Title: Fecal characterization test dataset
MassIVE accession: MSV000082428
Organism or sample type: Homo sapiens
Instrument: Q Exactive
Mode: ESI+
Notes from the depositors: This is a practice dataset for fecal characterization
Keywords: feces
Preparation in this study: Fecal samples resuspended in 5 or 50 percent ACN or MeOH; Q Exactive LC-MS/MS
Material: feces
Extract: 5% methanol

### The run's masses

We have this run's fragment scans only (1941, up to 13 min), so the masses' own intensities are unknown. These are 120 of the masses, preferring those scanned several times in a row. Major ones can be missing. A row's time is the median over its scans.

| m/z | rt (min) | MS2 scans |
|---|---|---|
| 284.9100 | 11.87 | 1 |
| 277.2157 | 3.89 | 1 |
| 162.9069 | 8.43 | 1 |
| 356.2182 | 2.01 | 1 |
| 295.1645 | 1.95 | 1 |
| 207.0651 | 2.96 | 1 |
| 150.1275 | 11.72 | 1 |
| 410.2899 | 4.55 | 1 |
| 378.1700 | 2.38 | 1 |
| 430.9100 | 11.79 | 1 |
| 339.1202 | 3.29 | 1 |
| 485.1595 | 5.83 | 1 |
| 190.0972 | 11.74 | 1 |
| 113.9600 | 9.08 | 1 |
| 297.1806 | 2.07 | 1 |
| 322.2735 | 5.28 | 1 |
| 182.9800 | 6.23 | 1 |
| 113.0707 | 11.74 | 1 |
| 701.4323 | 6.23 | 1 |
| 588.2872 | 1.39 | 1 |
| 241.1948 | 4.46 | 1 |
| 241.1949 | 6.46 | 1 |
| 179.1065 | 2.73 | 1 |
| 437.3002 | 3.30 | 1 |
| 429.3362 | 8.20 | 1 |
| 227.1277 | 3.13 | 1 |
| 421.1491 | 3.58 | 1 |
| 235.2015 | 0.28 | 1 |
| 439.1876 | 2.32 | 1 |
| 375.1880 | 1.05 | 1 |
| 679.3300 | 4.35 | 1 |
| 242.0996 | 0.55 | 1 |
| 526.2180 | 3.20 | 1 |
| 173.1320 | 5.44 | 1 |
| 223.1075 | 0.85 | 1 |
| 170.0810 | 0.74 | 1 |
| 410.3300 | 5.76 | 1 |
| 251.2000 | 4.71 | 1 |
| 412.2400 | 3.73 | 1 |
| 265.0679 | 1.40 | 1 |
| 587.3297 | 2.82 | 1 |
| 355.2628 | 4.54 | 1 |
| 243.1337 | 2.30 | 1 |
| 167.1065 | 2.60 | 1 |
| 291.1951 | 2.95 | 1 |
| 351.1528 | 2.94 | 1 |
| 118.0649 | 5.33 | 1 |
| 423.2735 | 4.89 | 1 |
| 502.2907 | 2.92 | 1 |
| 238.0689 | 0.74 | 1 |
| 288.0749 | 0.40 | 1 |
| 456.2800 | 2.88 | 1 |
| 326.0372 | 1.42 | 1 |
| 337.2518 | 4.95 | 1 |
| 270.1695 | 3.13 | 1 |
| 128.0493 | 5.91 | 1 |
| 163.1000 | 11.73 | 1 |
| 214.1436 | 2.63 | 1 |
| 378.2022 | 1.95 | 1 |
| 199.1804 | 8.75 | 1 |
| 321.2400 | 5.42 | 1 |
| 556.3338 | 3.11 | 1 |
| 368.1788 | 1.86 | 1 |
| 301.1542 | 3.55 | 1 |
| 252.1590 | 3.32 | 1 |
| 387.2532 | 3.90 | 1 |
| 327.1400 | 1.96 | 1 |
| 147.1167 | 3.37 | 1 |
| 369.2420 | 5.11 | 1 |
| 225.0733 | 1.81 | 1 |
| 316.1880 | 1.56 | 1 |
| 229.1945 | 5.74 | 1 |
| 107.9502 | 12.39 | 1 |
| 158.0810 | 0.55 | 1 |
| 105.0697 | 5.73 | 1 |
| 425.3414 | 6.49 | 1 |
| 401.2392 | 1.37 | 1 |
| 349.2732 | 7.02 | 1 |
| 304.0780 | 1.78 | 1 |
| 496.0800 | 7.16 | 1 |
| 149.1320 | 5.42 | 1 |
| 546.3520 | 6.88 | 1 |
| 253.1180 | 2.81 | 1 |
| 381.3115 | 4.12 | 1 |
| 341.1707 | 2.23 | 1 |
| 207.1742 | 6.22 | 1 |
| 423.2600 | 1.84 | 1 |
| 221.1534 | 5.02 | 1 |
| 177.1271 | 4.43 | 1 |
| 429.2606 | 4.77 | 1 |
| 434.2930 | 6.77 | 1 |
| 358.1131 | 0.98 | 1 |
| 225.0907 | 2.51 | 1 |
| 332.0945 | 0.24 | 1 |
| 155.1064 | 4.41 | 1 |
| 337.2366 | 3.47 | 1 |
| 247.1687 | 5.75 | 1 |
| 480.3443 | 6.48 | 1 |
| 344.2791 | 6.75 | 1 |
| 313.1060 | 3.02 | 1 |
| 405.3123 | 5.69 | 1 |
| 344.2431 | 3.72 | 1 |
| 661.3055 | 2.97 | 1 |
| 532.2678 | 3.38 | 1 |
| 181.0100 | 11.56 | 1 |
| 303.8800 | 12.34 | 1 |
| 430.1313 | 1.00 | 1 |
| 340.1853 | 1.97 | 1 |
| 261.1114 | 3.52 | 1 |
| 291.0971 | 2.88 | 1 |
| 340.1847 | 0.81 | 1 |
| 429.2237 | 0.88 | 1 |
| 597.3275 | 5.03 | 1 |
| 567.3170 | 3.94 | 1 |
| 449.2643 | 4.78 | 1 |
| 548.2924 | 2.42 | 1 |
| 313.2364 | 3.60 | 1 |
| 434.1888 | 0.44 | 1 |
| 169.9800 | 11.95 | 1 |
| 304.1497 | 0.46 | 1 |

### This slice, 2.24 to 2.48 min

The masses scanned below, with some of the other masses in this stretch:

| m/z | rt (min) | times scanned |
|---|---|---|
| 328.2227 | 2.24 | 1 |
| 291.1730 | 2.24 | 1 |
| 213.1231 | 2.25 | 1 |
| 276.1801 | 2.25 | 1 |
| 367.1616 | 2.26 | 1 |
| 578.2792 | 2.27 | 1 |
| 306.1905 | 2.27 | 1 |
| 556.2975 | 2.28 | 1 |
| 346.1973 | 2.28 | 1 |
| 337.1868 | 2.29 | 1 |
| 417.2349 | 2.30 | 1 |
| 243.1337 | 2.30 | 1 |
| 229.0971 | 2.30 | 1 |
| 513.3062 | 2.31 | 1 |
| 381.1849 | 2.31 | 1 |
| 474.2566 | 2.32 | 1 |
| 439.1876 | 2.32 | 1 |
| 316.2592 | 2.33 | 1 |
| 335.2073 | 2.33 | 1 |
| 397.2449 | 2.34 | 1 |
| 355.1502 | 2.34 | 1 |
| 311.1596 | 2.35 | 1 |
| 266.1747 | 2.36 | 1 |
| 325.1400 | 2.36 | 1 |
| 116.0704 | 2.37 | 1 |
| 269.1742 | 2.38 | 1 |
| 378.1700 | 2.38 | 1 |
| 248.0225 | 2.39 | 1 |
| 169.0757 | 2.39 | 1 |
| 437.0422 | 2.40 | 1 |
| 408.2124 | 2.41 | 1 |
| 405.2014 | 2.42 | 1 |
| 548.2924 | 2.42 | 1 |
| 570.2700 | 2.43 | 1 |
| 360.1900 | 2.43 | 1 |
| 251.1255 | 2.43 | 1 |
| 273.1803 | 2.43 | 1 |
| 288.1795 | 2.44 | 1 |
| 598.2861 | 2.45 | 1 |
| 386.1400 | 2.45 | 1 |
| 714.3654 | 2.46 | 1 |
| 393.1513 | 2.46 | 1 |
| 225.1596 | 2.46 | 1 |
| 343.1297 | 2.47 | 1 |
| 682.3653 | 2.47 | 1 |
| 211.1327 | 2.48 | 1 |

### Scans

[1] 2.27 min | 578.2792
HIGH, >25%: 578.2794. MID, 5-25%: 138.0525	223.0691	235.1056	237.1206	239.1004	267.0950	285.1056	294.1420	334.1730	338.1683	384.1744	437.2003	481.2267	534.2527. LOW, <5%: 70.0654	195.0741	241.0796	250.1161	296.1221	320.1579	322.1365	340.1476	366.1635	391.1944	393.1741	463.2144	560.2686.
Assigned product ions: 481.2267 C20H34N4NaO8+, 437.2003 C18H30N4NaO7+, 239.1004 C9H16N2NaO4+, 138.0525 C5H9NNaO2+. C25H41N5NaO9+; most likely C25H41N5O9 as [M+Na]+. No structure assigned.

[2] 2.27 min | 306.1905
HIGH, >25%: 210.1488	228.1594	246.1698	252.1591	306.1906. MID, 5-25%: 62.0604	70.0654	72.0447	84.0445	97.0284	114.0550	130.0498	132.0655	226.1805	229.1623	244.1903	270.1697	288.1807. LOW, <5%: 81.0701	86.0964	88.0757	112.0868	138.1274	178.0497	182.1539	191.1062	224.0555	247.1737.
Assigned product ions: 246.1698 C12H24NO4+, 228.1594 C12H22NO3+. C14H28NO6+; most likely C14H27NO6 as [M+H]+. No structure assigned.

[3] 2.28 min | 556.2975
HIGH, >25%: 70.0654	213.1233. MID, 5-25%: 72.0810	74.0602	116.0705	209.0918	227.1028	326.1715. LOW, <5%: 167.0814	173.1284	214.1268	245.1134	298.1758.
Appears at about the same time as scan 1, and the two masses fit one molecule, C25H41N5O9, as [M+Na]+ there and [M+H]+ here. That would make the ion C25H42N5O9+.
Ranked candidates for C25H41N5O9 [M+H]+: CC(=O)NC(C(=O)NC(C(=O)NC(C(=O)N1CCCC1C(=O)N1CCCC1C(=O)O)C(C)C)C(C)O)C(C)O (in silico): 0.20; other: 0.80

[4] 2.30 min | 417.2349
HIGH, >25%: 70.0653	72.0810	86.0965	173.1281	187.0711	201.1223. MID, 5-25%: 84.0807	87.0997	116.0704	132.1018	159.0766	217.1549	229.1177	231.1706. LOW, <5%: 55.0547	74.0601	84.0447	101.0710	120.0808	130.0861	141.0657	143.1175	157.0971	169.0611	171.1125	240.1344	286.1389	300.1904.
Assigned product ions: 173.1281 C8H17N2O2+, 86.0965 C5H12N+, 72.0810 C4H10N+, 70.0653 C4H8N+. C18H33N4O7+; most likely C18H32N4O7 as [M+H]+. No structure assigned.

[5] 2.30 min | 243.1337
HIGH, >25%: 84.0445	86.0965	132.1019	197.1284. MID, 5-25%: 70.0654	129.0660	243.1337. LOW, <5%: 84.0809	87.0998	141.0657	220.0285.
Assigned product ions: 197.1284 C10H17N2O2+, 132.1019 C6H14NO2+, 86.0965 C5H12N+, 84.0445 C4H6NO+. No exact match. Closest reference: Pyroglutamylvaline, CC(C)C(NC(=O)C1CCC(=O)N1)C(=O)O ([M+H]+ 229.1183), shifted by +14.0157 (+CH2). That gives C11H18N2O4 ([M+H]+). Probably one more CH2 (methylated form or homolog); the site is not known. The formula is firmer than the structure.

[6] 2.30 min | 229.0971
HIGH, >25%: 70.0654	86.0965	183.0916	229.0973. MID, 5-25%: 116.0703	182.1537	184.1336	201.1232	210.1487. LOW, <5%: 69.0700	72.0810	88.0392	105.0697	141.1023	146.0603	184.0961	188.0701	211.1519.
Fragment formulas: 183.0916 C12H11N2+, 70.0654 C4H8N+. Composition C13H13N2O2+; not identified further.

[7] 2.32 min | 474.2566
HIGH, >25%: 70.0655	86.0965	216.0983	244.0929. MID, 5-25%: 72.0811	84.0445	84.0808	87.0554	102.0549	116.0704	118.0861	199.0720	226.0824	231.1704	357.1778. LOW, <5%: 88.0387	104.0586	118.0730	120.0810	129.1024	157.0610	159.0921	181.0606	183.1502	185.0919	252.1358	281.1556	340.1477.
C20H36N5O8+; most likely C20H35N5O8 as [M+H]+. No structure assigned.
Ranked candidates for C20H35N5O8 [M+H]+: CC(C)CC(NC(=O)C(CCC(=O)O)NC(=O)C(N)CC(N)=O)C(=O)NC(C(=O)O)C(C)C (in silico): 0.10; CCC(C)C(NC(=O)C(CCC(=O)O)NC(=O)C(N)CC(N)=O)C(=O)NC(C(=O)O)C(C)C (in silico): 0.03; other: 0.87

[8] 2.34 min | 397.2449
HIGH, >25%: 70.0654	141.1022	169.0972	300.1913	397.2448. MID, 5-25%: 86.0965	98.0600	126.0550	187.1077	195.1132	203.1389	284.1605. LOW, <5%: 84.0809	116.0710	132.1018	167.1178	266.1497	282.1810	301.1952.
C19H33N4O5+; most likely C19H32N4O5 as [M+H]+. No structure assigned.
Ranked candidates for C19H32N4O5 [M+H]+: CC(C)CC(NC(=O)C(C)NC(=O)C1CCCN1C(=O)C1CCCN1)C(=O)O (in silico): 0.06; CCC(C)C(NC(=O)C(C)NC(=O)C1CCCN1C(=O)C1CCCN1)C(=O)O (in silico): 0.05; other: 0.89

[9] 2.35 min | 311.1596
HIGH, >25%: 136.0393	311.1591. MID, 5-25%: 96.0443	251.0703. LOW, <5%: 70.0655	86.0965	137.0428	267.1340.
Formula C15H22N2O5 ([M+H]+), rings plus double bonds: 6. No structure assigned.

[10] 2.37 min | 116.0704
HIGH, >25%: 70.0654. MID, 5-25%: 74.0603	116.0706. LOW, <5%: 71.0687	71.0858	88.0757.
Peaks explained: 74.0603 C3H8NO+, 70.0654 C4H8N+. Composition C5H10NO2+; not identified further. May be an in-source fragment.

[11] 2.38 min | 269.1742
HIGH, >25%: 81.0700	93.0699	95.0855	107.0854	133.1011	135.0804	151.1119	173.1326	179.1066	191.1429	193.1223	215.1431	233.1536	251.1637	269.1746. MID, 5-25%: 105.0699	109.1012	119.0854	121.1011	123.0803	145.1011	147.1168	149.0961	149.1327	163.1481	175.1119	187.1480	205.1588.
C15H25O4+; most likely C15H24O4 as [M+H]+. No structure assigned.
Ranked candidates for C15H24O4 [M+H]+: Deoxydihydro-artemisinin, CC1CCC2C(C)C(O)OC3OC4(C)CCC1C32O4: 0.10; CC1CCC2C(C)COC3OC4(C)CCC1C32OO4: 0.03; other: 0.87

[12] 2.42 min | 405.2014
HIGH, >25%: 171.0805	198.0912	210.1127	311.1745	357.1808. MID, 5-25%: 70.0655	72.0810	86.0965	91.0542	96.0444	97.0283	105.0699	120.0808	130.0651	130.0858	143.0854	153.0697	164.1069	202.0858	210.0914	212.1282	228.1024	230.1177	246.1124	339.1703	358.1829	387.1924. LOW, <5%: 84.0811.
Peaks explained: 357.1808 C20H25N2O4+, 311.1745 C19H23N2O2+, 210.1127 C11H16NO3+, 198.0912 C13H12NO+, 171.0805 C12H11O+, 143.0854 C11H11+. Composition C21H29N2O6+; not identified further.

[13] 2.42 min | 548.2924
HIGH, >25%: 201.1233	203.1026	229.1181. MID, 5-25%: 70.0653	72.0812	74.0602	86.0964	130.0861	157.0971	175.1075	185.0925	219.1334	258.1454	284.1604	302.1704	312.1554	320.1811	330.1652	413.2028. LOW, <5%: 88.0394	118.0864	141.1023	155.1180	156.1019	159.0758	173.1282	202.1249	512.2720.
Fragments: 229.1181 C10H17N2O4+, 203.1026 C8H15N2O4+, 201.1233 C9H17N2O3+, 74.0602 C3H8NO+. C23H42N5O10+; most likely C23H41N5O10 as [M+H]+. No structure assigned.

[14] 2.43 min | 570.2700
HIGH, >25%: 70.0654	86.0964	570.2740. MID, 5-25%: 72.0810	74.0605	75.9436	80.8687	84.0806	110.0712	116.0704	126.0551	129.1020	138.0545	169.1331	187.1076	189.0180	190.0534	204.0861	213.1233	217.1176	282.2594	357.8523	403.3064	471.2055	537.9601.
Small ions: 126.0551 C6H8NO2+, 116.0704 C5H10NO2+, 110.0712 C5H8N3+, 86.0964 C5H12N+, 70.0654 C4H8N+.

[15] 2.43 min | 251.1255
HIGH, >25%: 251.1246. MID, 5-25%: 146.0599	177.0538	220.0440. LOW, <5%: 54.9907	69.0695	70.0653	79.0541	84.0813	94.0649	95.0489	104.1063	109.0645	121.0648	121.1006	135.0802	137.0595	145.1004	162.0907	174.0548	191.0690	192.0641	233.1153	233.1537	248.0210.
Mass differences fit H2O to 233.1153. Small ions: 121.1006 C9H13+, 104.1063 C5H14NO+, 95.0489 C6H7O+, 94.0649 C6H8N+, 84.0813 C5H10N+.

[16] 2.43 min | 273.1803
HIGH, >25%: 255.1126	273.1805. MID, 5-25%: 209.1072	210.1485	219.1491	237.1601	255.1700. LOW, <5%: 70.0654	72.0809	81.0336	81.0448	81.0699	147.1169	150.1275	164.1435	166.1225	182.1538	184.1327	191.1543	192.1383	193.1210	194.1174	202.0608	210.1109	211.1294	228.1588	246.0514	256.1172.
Mass differences fit H2O to 255.1700, 2 H2O to 237.1601, 3 H2O to 219.1491. Composition C13H25N2O4+; not identified further. This scan alone may not settle the call.

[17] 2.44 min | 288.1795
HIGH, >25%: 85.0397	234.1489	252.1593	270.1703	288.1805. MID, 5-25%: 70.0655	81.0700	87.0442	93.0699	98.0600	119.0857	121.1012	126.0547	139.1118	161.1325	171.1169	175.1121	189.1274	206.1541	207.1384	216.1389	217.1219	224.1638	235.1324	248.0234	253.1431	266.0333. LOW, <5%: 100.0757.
Mass differences fit H2O to 270.1703, H2O + NH3 to 253.1431, 2 H2O to 252.1593, 3 H2O to 234.1489. Best ion formula, uncertain: C14H26NO5+.

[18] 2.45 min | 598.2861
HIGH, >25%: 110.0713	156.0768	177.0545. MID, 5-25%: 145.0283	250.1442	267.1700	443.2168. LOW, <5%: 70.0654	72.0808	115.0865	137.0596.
Small ions: 156.0768 C6H10N3O2+, 110.0713 C5H8N3+. Candidate ion formulas, none certain: C30H40N5O8+ 0.12.

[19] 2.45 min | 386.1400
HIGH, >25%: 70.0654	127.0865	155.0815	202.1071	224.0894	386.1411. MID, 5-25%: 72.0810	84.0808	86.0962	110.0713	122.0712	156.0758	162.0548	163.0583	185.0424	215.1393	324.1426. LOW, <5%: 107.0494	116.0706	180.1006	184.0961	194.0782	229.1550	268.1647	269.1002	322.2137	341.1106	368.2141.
Small ions: 155.0815 C7H11N2O2+, 127.0865 C6H11N2O+, 122.0712 C6H8N3+, 86.0962 C5H12N+, 70.0654 C4H8N+.

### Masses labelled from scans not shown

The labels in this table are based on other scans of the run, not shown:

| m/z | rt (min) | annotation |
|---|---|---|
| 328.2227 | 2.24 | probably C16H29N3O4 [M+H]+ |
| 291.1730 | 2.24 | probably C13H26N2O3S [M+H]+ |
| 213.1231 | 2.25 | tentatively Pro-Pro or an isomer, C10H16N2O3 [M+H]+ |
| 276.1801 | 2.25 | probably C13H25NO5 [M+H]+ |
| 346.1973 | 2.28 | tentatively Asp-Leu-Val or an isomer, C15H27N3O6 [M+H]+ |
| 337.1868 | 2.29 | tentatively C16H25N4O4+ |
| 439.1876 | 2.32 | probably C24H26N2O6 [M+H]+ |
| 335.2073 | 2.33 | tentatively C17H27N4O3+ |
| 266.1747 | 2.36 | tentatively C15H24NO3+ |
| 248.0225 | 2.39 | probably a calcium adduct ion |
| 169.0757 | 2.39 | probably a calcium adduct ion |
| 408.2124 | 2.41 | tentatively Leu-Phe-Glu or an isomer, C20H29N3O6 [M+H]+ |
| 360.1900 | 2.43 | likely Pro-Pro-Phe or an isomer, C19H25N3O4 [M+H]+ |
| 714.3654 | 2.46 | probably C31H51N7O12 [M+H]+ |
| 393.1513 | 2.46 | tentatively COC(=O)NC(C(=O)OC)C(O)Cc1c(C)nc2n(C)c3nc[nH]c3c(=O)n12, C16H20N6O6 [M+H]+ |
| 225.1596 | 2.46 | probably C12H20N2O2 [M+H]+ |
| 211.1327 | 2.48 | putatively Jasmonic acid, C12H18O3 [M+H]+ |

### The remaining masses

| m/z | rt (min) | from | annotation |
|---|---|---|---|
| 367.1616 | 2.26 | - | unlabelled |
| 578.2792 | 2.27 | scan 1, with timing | probably [M+Na]+ of the molecule that gives 556.2975 (C25H41N5O9) |
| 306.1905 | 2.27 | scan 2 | probably C14H27NO6 [M+H]+ |
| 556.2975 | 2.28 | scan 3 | probably C25H41N5O9 [M+H]+ |
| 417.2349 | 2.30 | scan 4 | probably C18H32N4O7 [M+H]+ |
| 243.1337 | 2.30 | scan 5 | probably C11H18N2O4 [M+H]+ |
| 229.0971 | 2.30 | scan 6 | C13H13N2O2+ |
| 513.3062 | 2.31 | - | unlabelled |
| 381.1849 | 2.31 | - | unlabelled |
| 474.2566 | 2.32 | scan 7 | probably C20H35N5O8 [M+H]+ |
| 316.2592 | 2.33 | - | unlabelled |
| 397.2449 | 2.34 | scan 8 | probably C19H32N4O5 [M+H]+ |
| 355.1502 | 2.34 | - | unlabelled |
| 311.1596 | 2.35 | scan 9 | probably C15H22N2O5 [M+H]+ |
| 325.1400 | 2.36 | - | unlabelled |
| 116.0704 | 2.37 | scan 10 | C5H10NO2+ |
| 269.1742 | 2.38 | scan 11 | probably C15H24O4 [M+H]+ |
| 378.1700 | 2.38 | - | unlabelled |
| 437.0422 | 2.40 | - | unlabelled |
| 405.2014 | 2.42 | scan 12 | C21H29N2O6+ |
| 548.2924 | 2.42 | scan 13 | probably C23H41N5O10 [M+H]+ |
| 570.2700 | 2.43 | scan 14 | unlabelled |
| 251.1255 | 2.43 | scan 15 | unlabelled |
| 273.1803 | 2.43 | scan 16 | probably C13H25N2O4+ |
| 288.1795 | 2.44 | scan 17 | tentatively C14H26NO5+ |
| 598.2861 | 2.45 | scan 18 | unlabelled |
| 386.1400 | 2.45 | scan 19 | unlabelled |
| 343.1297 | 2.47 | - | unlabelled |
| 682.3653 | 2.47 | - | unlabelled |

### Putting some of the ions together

- At 2.28 min, 2 masses probably come from one molecule, C25H41N5O9: 556.2975 [M+H]+ and 578.2792 [M+Na]+.